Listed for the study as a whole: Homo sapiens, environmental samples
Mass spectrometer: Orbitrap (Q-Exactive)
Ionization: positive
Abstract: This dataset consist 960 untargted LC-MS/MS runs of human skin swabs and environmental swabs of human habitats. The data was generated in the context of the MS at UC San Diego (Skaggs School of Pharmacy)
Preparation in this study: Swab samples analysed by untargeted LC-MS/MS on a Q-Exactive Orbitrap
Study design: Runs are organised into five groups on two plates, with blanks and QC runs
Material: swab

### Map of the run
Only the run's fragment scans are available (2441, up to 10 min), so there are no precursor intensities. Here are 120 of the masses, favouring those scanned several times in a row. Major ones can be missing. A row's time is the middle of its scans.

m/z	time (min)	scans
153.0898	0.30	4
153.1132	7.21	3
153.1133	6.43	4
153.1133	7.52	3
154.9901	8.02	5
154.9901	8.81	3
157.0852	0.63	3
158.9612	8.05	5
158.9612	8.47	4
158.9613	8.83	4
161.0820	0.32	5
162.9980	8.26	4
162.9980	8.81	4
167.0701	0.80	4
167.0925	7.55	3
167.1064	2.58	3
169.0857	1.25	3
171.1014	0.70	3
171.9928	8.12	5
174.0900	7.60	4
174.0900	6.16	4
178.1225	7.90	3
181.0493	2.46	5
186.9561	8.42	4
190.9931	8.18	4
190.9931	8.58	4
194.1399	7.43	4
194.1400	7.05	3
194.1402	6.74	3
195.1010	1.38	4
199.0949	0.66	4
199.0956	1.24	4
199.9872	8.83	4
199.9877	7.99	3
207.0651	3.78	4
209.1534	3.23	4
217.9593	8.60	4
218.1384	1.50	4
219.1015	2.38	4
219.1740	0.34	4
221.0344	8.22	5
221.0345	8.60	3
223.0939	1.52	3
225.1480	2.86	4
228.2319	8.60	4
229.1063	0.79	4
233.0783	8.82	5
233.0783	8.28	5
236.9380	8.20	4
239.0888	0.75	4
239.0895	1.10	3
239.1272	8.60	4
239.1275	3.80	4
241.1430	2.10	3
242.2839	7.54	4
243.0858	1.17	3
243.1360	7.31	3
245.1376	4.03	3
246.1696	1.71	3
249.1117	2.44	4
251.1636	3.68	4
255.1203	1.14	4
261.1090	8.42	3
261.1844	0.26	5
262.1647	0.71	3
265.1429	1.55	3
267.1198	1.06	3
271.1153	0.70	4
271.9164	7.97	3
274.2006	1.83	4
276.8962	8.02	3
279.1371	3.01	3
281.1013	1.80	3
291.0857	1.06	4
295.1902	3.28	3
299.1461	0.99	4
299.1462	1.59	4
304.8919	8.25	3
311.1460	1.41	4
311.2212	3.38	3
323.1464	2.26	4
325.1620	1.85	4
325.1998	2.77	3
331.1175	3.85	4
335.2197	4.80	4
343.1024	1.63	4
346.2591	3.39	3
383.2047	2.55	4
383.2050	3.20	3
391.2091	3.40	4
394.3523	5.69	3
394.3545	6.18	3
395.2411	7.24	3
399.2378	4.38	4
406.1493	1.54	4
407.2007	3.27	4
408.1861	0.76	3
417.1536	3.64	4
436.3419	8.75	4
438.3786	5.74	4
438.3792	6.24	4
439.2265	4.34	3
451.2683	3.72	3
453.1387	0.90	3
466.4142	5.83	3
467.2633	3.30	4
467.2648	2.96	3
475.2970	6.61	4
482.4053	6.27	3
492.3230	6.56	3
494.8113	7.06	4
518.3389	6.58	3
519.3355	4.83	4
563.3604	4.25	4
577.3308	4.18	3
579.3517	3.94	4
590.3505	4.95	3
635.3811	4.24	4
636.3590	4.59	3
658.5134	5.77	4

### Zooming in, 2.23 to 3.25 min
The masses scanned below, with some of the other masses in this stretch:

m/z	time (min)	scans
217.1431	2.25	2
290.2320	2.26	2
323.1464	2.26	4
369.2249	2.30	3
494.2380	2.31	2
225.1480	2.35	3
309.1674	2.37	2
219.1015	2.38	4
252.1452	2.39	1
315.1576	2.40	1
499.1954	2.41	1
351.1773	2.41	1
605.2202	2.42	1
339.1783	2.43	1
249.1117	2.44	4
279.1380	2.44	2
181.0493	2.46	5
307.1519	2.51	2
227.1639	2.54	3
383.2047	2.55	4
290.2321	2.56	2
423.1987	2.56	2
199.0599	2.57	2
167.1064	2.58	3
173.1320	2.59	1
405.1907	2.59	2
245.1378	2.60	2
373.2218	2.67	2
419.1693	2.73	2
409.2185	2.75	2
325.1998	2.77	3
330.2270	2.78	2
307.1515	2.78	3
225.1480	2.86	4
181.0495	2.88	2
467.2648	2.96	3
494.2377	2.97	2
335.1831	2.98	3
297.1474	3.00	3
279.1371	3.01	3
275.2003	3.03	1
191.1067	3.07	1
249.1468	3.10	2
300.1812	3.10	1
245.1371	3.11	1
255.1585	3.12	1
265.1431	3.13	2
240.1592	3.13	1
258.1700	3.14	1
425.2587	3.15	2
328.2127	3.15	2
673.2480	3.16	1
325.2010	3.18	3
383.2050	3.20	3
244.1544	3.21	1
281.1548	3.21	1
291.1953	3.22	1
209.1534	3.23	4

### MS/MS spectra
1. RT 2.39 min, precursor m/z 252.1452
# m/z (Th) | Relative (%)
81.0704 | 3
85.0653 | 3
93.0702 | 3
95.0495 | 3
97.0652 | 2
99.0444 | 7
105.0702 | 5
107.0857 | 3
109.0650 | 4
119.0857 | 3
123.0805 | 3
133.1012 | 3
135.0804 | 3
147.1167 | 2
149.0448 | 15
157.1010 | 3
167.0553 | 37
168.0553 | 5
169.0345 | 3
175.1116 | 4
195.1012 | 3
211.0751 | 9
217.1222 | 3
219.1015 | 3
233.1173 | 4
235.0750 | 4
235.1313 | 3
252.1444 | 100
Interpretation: Fragments with one fitting formula: 157.1010 C12H13+, 147.1167 C11H15+, 85.0653 C5H9O+.

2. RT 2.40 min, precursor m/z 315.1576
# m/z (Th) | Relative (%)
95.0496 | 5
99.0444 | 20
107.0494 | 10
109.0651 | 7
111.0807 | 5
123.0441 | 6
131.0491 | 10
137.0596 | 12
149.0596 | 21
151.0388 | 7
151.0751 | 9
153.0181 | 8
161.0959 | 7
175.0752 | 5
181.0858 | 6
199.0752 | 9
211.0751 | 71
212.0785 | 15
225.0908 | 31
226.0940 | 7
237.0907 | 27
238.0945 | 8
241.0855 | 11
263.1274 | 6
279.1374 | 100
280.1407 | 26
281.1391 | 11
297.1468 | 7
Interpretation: Mass differences fit 2 H2O to 279.1374. Ion C19H23O4+, likely [M+H]+ of C19H22O4; structure open.
Candidates for C19H22O4 [M+H]+, with the chance of each:
  Oc1ccc2cc1Oc1ccc(cc1)CCC(O)CC(O)CC2 (0.25)
  Oc1ccc2cc1Oc1ccc(cc1)CCCCC(O)C(O)C2 (in silico) (0.05)
  none of these (0.70)

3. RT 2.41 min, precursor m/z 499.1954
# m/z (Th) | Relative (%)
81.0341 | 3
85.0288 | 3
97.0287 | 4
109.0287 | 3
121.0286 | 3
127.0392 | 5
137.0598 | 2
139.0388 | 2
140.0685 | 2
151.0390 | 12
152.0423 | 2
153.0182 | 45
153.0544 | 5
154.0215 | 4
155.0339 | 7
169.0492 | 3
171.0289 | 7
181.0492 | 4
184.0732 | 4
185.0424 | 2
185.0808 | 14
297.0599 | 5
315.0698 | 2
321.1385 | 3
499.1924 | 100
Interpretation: Ion C25H32NaO9+, likely [M+Na]+ of C25H32O9; structure open. A better scan would help confirm this.

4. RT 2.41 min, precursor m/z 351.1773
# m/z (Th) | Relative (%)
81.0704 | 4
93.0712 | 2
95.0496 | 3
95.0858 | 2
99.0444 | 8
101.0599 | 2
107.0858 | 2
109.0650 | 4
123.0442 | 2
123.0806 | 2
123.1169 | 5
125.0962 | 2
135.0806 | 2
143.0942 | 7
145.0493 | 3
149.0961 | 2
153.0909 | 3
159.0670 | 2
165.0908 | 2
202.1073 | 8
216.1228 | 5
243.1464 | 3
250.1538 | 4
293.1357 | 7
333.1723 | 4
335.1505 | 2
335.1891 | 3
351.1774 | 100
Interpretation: Fragments with one fitting formula: 123.1169 C9H15+, 109.0650 C7H9O+, 99.0444 C5H7O2+, 95.0496 C6H7O+, 81.0704 C6H9+.

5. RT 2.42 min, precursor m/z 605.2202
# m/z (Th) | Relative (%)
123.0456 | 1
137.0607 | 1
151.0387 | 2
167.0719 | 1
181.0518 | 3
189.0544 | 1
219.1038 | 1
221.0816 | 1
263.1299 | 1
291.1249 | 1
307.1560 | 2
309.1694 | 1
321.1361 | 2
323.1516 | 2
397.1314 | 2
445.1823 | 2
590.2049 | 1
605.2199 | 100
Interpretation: Tentative composition C28H38NaO13+.

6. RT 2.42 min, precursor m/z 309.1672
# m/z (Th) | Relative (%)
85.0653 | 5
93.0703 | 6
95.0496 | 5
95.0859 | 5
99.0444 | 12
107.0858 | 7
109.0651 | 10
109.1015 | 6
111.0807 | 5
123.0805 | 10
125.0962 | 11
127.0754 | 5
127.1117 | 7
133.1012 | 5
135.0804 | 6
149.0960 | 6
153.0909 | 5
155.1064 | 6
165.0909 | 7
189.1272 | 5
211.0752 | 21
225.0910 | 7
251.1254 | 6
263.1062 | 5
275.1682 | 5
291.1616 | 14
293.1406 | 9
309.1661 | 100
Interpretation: Tentative composition C15H26NaO5+. May be an in-source fragment.

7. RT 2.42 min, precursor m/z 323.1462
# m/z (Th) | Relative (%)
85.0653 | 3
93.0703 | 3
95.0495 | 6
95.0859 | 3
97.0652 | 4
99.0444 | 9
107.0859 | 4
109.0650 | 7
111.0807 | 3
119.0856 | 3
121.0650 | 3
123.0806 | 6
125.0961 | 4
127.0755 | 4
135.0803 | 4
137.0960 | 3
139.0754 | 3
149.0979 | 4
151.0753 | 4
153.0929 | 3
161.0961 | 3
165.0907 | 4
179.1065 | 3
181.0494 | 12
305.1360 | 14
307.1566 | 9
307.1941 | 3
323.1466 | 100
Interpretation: Mass differences fit H2O to 305.1360. Ion C15H24NaO6+, likely [M+Na]+ of C15H24O6; structure open. A better scan would help confirm this.

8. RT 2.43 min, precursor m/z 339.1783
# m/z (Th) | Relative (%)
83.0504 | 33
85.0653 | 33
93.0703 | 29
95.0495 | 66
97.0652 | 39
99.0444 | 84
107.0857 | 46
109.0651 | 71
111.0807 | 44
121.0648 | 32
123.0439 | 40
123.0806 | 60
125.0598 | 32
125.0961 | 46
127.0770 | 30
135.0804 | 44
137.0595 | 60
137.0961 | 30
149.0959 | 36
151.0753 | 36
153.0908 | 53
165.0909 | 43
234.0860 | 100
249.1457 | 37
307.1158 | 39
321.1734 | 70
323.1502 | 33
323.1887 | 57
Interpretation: Fragments with one fitting formula: 111.0807 C7H11O+, 109.0651 C7H9O+, 107.0857 C8H11+, 99.0444 C5H7O2+, 95.0495 C6H7O+.

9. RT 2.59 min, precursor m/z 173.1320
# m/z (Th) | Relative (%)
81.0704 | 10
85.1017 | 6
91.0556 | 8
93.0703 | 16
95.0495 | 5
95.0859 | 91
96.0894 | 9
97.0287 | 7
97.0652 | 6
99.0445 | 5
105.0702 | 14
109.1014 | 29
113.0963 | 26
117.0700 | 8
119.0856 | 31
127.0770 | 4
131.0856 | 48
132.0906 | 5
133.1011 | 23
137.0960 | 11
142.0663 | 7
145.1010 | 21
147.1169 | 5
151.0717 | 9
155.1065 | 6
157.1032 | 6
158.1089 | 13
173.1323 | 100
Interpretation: The ion is C13H17+.

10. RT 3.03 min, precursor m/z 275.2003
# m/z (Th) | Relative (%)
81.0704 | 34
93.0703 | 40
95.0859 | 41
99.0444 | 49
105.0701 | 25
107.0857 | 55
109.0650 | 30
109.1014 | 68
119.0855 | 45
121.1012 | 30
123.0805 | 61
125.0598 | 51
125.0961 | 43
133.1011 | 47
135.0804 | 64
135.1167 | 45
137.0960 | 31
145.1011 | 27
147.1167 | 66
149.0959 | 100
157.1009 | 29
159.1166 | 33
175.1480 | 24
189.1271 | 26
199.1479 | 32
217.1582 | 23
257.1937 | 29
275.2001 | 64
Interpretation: The ion is C18H27O2+.

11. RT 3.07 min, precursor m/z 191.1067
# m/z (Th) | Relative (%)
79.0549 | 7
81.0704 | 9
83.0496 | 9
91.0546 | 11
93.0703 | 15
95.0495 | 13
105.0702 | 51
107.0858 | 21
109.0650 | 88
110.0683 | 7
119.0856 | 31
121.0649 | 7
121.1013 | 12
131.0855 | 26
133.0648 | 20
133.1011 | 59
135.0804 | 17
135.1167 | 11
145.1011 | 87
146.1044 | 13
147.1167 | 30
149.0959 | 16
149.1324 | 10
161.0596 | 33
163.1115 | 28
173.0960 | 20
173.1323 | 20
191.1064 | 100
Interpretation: The ion is C12H15O2+.

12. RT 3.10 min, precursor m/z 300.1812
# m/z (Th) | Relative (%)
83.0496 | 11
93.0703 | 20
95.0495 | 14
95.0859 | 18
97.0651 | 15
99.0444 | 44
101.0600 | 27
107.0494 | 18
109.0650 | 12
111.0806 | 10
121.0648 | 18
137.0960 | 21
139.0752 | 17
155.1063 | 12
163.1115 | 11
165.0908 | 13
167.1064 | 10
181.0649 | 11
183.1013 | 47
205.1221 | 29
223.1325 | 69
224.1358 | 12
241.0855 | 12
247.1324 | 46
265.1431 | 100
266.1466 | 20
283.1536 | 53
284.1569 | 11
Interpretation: Ion C15H26NO5+, likely [M+NH4]+ of C15H22O5; structure open.

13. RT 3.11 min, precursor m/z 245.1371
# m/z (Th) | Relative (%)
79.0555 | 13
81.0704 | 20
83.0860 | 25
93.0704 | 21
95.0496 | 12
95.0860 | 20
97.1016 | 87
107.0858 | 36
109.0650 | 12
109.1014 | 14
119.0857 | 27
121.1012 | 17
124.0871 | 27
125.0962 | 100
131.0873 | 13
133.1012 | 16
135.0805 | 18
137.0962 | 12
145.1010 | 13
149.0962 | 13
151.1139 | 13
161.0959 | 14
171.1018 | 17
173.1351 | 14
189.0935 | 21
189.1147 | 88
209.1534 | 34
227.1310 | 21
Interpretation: The ion is C12H21O5+. This ion alone may not settle the call.

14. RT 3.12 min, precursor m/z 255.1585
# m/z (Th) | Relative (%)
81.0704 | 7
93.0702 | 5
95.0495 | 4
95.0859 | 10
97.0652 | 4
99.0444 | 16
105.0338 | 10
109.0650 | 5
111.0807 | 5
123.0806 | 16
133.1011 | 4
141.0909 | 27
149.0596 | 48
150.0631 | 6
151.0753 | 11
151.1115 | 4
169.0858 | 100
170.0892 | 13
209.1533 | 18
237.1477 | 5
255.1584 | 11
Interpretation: Ion C14H23O4+, likely [M+H]+ of C14H22O4; structure open.

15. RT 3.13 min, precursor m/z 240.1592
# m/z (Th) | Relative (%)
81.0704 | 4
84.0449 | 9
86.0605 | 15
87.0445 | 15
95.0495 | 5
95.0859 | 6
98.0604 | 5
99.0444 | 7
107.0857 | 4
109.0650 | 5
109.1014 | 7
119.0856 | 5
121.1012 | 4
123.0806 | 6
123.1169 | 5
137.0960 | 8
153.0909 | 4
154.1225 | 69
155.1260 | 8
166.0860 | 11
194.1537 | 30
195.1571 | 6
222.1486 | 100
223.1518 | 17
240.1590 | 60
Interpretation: The ion is C13H22NO3+.

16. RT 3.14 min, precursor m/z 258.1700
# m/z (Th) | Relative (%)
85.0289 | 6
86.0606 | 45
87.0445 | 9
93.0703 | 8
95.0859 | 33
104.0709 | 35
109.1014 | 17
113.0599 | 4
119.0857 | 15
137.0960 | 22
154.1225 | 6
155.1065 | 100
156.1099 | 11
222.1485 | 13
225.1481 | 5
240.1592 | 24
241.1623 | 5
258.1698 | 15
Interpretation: Ion C13H24NO4+, likely [M+H]+ of C13H23NO4; structure open.

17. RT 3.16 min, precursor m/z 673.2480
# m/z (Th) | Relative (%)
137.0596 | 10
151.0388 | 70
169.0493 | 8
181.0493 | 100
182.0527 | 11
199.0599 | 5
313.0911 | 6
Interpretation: The ion is C34H41O14+.

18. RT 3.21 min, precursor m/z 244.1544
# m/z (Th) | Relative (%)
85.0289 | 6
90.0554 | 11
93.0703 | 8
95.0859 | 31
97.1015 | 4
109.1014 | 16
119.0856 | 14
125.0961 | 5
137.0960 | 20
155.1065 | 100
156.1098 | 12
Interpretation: The ion is C12H22NO4+.

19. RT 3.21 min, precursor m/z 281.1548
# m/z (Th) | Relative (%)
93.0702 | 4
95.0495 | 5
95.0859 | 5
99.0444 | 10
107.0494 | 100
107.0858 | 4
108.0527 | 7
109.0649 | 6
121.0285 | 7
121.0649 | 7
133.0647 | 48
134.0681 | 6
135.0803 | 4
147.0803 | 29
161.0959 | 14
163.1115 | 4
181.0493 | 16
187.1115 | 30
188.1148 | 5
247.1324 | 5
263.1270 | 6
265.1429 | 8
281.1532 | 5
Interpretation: The ion is C19H21O2+.

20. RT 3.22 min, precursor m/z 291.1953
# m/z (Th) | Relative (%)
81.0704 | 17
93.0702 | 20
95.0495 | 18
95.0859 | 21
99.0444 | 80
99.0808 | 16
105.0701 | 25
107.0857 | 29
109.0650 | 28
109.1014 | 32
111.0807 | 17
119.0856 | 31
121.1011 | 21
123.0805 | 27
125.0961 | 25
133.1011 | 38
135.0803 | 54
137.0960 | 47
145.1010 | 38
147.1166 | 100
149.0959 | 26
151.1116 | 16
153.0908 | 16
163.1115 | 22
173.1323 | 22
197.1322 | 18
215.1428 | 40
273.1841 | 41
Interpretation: Ion C18H27O3+, likely [M+H]+ of C18H26O3; structure open.

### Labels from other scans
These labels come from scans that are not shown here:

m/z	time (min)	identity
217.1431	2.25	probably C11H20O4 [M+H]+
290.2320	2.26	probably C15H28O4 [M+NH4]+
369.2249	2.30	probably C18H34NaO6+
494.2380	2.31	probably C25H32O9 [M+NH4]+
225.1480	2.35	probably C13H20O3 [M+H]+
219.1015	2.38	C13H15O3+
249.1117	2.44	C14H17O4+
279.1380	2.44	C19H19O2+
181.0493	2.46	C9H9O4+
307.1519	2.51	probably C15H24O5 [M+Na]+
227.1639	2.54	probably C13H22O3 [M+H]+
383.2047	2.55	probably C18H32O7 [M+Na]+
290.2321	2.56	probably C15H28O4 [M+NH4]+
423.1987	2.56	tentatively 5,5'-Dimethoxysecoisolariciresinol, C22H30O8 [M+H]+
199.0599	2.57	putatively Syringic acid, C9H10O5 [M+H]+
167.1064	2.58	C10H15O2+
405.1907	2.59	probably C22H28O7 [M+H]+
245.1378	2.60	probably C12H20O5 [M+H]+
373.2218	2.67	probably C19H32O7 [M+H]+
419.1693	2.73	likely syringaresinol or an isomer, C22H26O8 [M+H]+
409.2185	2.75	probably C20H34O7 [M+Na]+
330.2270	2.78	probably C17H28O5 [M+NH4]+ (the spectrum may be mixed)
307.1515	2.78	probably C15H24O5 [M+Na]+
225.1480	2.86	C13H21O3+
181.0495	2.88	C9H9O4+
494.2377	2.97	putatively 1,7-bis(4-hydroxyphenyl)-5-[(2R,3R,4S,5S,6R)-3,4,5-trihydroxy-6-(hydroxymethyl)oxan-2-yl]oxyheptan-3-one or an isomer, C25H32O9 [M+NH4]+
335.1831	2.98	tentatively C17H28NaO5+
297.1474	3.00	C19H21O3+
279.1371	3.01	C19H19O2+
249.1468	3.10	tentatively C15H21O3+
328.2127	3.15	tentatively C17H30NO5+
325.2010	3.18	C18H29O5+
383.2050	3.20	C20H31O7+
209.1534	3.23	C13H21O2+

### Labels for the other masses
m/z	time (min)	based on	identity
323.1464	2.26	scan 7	probably C15H24O6 [M+Na]+
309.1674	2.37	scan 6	tentatively C15H26NaO5+
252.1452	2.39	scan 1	not assigned
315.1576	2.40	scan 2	probably C19H22O4 [M+H]+
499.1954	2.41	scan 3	probably C25H32O9 [M+Na]+
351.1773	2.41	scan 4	not assigned
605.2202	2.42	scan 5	tentatively C28H38NaO13+
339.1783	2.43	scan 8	not assigned
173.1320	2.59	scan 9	C13H17+
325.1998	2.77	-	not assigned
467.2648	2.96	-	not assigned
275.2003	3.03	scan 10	C18H27O2+
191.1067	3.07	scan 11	C12H15O2+
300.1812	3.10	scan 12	probably C15H22O5 [M+NH4]+
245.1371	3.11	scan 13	probably C12H21O5+
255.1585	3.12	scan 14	probably C14H22O4 [M+H]+
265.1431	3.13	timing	probably [M+H-H2O]+ of the molecule that gives 300.1812 (C15H22O5)
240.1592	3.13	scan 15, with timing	probably [M+H-H2O]+ of the molecule that gives 258.1700 (C13H23NO4)
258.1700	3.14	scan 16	probably C13H23NO4 [M+H]+
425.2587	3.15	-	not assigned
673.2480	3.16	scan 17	C34H41O14+
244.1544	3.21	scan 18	C12H22NO4+
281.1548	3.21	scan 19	C19H21O2+
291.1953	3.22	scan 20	probably C18H26O3 [M+H]+

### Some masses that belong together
- At 3.10 min, 2 masses probably come from one molecule, C15H22O5: 300.1812 [M+NH4]+ and 265.1431 [M+H-H2O]+.
- At 3.14 min, 2 masses probably come from one molecule, C13H23NO4: 258.1700 [M+H]+ and 240.1592 [M+H-H2O]+.